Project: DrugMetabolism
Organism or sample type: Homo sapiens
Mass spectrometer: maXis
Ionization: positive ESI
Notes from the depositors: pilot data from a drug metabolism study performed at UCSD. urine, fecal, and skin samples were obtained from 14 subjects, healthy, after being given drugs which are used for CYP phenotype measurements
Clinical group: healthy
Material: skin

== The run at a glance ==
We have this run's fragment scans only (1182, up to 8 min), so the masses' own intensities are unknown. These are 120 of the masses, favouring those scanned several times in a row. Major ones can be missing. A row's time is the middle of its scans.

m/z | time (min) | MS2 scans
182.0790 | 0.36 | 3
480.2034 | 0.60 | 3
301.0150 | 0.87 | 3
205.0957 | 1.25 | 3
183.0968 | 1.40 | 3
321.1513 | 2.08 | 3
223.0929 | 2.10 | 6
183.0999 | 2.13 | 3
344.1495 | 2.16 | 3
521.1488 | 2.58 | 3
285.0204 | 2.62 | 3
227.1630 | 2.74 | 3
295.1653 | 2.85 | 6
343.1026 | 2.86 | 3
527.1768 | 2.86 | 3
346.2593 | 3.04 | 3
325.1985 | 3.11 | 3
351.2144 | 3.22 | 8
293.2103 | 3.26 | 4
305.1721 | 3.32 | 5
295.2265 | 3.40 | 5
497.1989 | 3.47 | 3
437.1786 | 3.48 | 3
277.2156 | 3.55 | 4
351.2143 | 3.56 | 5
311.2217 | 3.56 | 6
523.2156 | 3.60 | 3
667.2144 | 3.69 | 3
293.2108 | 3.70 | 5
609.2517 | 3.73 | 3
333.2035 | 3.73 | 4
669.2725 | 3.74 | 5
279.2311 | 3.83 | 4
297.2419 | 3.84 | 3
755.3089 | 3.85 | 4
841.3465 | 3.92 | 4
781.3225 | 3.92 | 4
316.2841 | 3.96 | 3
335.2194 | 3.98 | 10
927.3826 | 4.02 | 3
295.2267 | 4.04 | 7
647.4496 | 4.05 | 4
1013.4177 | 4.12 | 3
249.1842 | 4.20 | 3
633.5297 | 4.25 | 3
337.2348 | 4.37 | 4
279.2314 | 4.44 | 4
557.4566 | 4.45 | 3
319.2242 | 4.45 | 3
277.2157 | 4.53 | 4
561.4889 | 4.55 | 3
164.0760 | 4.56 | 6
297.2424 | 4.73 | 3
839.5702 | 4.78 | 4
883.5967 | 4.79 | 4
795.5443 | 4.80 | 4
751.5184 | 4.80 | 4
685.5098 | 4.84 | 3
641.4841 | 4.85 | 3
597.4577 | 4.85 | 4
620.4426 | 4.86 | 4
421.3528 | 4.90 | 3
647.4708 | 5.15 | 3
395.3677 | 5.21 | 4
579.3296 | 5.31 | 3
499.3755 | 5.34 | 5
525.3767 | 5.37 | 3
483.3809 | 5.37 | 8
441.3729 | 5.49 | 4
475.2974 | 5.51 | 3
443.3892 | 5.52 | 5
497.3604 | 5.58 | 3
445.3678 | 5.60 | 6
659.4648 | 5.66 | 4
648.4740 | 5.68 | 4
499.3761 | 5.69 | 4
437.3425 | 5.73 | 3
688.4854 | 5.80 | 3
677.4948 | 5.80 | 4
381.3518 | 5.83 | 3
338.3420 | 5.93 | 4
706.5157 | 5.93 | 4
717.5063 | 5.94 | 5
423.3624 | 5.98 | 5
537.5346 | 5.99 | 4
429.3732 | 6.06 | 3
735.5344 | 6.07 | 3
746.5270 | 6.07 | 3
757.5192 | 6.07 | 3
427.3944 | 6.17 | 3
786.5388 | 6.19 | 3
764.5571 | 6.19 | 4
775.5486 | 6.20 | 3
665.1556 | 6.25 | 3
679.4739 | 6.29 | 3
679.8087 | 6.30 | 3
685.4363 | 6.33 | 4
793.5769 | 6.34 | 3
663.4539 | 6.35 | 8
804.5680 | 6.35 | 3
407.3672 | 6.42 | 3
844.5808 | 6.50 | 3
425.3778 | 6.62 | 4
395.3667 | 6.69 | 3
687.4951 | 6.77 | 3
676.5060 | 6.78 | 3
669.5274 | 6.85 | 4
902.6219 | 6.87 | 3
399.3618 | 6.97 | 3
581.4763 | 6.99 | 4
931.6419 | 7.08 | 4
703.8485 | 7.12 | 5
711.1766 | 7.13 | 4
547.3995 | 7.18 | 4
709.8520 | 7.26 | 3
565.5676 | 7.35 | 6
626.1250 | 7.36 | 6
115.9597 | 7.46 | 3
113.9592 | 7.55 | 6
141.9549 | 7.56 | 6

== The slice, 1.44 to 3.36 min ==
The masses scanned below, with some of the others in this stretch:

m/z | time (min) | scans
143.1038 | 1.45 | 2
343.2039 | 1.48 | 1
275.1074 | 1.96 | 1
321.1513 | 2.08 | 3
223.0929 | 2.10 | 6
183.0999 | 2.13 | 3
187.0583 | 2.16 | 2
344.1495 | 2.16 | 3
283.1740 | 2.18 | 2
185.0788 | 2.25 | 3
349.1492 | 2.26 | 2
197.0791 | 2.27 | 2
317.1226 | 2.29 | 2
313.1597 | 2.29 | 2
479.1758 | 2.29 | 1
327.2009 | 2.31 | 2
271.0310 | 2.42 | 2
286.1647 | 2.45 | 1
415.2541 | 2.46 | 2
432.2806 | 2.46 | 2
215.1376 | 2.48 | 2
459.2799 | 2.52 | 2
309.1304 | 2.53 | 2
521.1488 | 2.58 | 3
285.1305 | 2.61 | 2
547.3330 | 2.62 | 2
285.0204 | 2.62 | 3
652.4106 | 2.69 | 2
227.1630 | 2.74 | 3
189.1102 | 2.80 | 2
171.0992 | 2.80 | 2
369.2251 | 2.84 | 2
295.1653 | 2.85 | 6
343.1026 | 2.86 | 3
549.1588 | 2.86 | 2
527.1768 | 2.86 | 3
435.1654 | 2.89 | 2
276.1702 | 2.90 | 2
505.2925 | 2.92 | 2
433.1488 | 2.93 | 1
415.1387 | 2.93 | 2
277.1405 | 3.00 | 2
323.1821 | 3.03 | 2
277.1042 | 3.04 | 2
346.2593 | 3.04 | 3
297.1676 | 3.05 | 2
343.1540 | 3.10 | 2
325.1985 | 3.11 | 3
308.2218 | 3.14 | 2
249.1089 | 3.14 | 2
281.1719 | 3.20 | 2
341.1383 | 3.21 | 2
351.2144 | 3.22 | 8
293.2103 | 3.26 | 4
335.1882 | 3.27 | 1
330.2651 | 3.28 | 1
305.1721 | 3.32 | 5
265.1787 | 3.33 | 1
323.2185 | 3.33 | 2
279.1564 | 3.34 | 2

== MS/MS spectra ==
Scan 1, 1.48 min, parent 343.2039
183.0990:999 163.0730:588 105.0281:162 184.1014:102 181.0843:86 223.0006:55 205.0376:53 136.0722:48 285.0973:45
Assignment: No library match. Formula candidates: C17H31N2O3S+ 0.19.

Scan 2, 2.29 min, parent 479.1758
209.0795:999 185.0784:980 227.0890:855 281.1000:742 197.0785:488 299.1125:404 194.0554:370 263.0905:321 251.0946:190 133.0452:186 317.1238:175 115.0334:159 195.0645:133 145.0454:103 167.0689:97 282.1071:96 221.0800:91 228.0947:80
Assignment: Tentative: Kelampayoside A (C20H30O13, [M+H]+), COc1cc(OC2OC(COC3OCC(O)(CO)C3O)C(O)C(O)C2O)cc(OC)c1OC, or a close isomer. Class: Organooxygen compounds.
Peaks:
- 167.0689 C9H11O3+
- 185.0784 C9H13O4+
- 195.0645 C10H11O4+
- 197.0785 C10H13O4+
- 209.0795 C11H13O4+
- 221.0800 C12H13O4+
- 227.0890 C11H15O5+
- 263.0905 C14H15O5+
- 281.1000 C14H17O6+ (C6H14O7 lost)
- 299.1125 C14H19O7+ (C6H12O6 lost)

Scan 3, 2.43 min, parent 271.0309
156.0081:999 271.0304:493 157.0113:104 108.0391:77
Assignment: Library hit: sulfamethizole; C9H10N4O2S2; [M+H]+; Cc1nnc(NS(=O)(=O)c2ccc(N)cc2)s1. Belongs to Benzenoids > Benzene and substituted derivatives.

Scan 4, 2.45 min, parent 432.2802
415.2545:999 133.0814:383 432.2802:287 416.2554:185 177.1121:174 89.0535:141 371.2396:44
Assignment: Composition C18H42NO10+; not identified further. Another ion of the same compound would help confirm this. Estimated probability 0.92.
Peaks:
- 177.1121 C8H17O4+
- 415.2545 C18H39O10+ (NH3 lost)
- 432.2802 precursor

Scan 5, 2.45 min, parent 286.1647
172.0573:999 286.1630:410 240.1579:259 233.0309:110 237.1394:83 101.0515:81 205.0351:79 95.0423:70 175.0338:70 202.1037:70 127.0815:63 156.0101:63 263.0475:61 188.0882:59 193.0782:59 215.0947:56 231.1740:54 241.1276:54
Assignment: Composition C14H24NO5+; not identified further. A better scan would help confirm this. Much of the strong signal is not assigned to this ion.

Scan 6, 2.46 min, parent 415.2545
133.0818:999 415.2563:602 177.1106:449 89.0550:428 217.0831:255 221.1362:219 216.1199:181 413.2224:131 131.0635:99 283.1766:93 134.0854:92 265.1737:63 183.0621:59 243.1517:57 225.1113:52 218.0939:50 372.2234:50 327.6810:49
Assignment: [M+H]+ of C18H38O10, probably Nonaethylene glycol, OCCOCCOCCOCCOCCOCCOCCOCCOCCO. Much of the strong signal is not assigned to this ion.

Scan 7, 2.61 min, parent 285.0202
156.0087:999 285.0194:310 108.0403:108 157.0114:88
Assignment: [M+H]+ of C10H9ClN4O2S: Sulfachloropyridazine, Nc1ccc(S(=O)(=O)Nc2ccc(Cl)nn2)cc1. Estimated probability 0.90. Class: Benzene and substituted derivatives.
Possible structures for C10H9ClN4O2S [M+H]+ (probability):
- Sulfachloropyridazine, Nc1ccc(S(=O)(=O)Nc2ccc(Cl)nn2)cc1 90%
- Sulfaclozine, Nc1ccc(S(=O)(=O)Nc2cncc(Cl)n2)cc1 4%
- not listed 6%

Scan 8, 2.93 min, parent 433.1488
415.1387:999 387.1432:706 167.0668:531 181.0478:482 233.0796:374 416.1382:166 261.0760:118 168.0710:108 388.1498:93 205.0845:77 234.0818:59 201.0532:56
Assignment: Likely formula C22H24O9 ([M+H]+, ion C22H25O9+). Estimated probability 0.94.
Peaks:
- 181.0478 C9H9O4+
- 201.0532 C12H9O3+
- 205.0845 C12H13O3+
- 233.0796 C13H13O4+
- 261.0760 C14H13O5+ (C8H12O4 lost)
- 387.1432 C21H23O7+ (CH2O2 lost)
- 415.1387 C22H23O8+ (H2O lost)

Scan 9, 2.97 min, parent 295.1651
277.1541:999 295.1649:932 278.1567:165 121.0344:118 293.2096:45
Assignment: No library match. Formula candidates: C15H23N2O4+ 0.77. If right, neutral C15H22N2O4, [M+H]+. Precursor loses H2O to 277.1541.

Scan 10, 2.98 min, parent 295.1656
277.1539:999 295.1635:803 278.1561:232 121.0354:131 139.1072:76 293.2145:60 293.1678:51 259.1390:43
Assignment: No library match. Formula candidates: C15H23N2O4+ 0.77. If right, neutral C15H22N2O4, [M+H]+. Precursor loses H2O to 277.1539.

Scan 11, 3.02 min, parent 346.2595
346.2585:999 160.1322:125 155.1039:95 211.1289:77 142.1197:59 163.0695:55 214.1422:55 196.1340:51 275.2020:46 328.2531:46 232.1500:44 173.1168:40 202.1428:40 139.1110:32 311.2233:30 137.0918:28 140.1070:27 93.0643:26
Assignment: Composition C18H36NO5+; not identified further. A better scan would help confirm this.

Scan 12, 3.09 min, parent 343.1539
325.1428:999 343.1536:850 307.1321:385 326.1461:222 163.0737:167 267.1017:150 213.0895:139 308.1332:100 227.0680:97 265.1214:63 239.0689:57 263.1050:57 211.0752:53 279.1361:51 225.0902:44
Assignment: Composition C20H23O5+; not identified further. Estimated probability 1.00.
Peaks:
- 163.0737 C10H11O2+ (C10H12O3 lost)
- 211.0752 C14H11O2+ (C6H12O3 lost)
- 213.0895 C14H13O2+ (C6H10O3 lost)
- 225.0902 C15H13O2+ (C5H10O3 lost)
- 227.0680 C14H11O3+ (C6H12O2 lost)
- 239.0689 C15H11O3+ (C5H12O2 lost)
- 263.1050 C18H15O2+
- 265.1214 C18H17O2+ (C2H6O3 lost)
- 267.1017 C17H15O3+ (C3H8O2 lost)
- 279.1361 C19H19O2+ (CH2O2 + H2O lost)
- 307.1321 C20H19O3+ (2 H2O lost)
- 325.1428 C20H21O4+ (H2O lost)
- 343.1536 precursor

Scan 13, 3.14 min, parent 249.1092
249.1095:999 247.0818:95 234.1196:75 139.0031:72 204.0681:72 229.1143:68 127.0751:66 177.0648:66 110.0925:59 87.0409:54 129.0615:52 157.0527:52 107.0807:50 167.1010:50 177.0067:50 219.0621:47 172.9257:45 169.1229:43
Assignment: Composition C12H18NaO4+; not identified further. Another ion of the same compound would help confirm this.

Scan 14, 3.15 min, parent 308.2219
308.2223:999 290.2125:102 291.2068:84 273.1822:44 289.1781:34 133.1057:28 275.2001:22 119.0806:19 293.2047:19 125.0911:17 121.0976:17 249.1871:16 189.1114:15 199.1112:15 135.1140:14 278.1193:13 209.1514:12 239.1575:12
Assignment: Tentative composition C18H30NO3+.

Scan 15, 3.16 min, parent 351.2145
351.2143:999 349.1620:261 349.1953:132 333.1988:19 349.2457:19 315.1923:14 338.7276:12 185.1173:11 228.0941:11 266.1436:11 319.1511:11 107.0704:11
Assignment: Tentative composition C20H31O5+. A better scan would help confirm this.

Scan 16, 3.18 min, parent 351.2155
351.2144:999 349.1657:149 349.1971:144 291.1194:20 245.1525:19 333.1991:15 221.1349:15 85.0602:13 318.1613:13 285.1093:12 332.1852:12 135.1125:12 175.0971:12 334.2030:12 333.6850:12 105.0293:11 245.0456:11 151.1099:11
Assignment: Tentative composition C20H31O5+. A better scan would help confirm this.

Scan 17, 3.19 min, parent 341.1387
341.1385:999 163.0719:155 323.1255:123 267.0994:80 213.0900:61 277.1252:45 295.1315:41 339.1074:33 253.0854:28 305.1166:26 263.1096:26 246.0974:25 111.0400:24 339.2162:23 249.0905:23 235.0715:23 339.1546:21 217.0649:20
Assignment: Tentative composition C20H21O5+.

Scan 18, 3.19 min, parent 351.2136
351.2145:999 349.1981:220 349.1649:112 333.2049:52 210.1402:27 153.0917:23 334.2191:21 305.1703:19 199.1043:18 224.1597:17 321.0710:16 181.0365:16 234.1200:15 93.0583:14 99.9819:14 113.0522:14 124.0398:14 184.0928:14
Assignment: Tentative composition C18H32NaO5+. A better scan would help confirm this.

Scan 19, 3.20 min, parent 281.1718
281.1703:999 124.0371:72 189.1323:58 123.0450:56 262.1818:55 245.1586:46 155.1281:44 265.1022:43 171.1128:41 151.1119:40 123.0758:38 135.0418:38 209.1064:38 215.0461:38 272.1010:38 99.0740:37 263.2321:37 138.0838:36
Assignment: Tentative composition C16H25O4+. A better scan would help confirm this.

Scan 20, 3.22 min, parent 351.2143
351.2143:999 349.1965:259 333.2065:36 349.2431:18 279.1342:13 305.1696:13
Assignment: Tentative composition C18H32NaO5+. A better scan would help confirm this.

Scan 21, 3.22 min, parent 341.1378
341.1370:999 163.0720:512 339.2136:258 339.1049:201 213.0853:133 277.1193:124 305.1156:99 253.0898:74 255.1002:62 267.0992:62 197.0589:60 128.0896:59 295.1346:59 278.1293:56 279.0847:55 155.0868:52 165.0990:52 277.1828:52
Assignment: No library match. No confident formula. Precursor loses 2 H2O to 305.1156, CH2O2 + H2O to 277.1193.

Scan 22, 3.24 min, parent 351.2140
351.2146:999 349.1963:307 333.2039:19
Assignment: Tentative composition C18H32NaO5+. A better scan would help confirm this.

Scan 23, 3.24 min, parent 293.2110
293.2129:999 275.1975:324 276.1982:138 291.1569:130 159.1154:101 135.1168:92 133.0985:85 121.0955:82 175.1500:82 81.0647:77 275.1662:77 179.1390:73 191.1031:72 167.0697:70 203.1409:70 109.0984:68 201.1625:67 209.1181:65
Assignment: Tentative composition C18H29O3+.

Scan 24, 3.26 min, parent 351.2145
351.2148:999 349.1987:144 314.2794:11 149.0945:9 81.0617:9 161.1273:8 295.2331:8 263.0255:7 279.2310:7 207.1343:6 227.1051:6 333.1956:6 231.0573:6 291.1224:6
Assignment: Tentative composition C18H32NaO5+. A better scan would help confirm this.

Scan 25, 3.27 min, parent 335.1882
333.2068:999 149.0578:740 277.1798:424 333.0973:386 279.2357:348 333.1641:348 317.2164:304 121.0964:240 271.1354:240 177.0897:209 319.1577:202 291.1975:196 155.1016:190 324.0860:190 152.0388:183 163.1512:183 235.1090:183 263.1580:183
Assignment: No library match. No confident formula. Precursor loses CO2 to 291.1975.

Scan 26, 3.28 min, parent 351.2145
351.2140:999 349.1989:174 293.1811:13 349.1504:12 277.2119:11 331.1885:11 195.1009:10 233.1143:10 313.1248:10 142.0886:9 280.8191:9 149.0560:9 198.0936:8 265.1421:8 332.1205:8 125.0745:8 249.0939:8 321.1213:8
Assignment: Tentative composition C18H32NaO5+. A better scan would help confirm this.

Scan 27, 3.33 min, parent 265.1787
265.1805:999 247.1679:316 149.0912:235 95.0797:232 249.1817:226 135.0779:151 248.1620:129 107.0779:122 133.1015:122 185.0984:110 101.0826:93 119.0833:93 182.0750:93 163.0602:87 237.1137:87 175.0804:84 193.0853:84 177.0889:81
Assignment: Tentative composition C16H25O3+.

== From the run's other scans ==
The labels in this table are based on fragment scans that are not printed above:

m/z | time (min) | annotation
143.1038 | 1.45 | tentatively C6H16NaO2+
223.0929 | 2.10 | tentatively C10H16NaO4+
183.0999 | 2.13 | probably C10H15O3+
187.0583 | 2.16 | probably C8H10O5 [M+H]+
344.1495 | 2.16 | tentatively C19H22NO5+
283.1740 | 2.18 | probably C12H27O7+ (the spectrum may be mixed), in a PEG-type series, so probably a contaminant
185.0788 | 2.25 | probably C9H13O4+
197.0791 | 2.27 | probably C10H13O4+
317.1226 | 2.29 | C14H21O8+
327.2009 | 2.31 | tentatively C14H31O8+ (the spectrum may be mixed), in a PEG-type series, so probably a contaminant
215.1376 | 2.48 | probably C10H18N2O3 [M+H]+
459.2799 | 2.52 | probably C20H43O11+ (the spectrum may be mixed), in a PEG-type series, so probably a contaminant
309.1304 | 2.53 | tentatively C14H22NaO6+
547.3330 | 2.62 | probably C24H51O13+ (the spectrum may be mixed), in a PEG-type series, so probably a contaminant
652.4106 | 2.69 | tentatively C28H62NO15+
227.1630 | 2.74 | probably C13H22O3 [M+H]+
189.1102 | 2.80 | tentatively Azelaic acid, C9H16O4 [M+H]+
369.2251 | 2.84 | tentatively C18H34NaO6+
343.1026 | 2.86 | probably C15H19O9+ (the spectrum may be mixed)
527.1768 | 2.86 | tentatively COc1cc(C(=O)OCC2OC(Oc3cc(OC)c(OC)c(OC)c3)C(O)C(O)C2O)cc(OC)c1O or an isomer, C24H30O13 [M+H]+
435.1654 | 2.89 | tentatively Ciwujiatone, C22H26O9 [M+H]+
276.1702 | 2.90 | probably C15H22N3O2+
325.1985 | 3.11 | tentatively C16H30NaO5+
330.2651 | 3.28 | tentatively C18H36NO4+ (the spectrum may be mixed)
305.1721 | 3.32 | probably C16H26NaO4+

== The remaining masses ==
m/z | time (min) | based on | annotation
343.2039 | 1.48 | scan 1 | unknown
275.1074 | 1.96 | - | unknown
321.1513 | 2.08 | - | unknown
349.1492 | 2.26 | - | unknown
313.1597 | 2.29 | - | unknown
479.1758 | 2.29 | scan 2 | tentatively Kelampayoside A or an isomer, C20H30O13 [M+H]+
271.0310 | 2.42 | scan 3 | putatively sulfamethizole, C9H10N4O2S2 [M+H]+, often an added standard
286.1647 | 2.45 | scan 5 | probably C14H24NO5+ (the spectrum may be mixed)
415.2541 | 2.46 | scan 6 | likely Nonaethylene glycol, C18H38O10 [M+H]+ (the spectrum may be mixed), usually a lab contaminant
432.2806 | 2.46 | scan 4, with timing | probably [M+NH4]+ of the molecule that gives 415.2541 (likely Nonaethylene glycol), usually a lab contaminant
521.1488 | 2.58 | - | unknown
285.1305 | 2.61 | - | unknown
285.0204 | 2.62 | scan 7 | Sulfachloropyridazine, C10H9ClN4O2S [M+H]+, often an added standard
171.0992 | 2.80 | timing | probably [M+H-H2O]+ of the molecule that gives 189.1102 (tentatively Azelaic acid)
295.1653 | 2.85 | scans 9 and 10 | unknown
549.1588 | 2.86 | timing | probably [M+Na]+ of the molecule that gives 527.1768 (C24H30O13)
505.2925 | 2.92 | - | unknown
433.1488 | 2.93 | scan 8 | probably C22H24O9 [M+H]+
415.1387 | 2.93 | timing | probably [M+H-H2O]+ of the molecule that gives 433.1488 (C22H24O9)
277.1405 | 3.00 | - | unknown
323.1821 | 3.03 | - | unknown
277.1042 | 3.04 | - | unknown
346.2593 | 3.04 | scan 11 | probably C18H36NO5+
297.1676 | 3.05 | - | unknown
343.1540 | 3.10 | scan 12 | C20H23O5+
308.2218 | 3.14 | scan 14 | tentatively C18H30NO3+
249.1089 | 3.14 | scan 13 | probably C12H18NaO4+
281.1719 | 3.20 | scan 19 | tentatively C16H25O4+
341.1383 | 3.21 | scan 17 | tentatively C20H21O5+
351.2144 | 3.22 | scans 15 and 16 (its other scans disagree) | tentatively C20H31O5+
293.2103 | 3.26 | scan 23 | tentatively C18H29O3+
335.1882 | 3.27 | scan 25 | unknown
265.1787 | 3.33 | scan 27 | tentatively C16H25O3+
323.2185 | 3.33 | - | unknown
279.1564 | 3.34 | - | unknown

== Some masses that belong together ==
- At 2.46 min, 2 masses probably come from one molecule, likely Nonaethylene glycol (C18H38O10), usually a lab contaminant: 415.2541 [M+H]+ and 432.2806 [M+NH4]+.
- At 2.80 min, 2 masses probably come from one molecule, tentatively Azelaic acid (C9H16O4): 189.1102 [M+H]+ and 171.0992 [M+H-H2O]+.
- At 2.86 min, 2 masses probably come from one molecule, tentatively COc1cc(C(=O)OCC2OC(Oc3cc(OC)c(OC)c(OC)c3)C(O)C(O)C2O)cc(OC)c1O or an isomer (C24H30O13): 527.1768 [M+H]+ and 549.1588 [M+Na]+.
- At 2.93 min, 2 masses probably come from one molecule, C22H24O9: 433.1488 [M+H]+ and 415.1387 [M+H-H2O]+.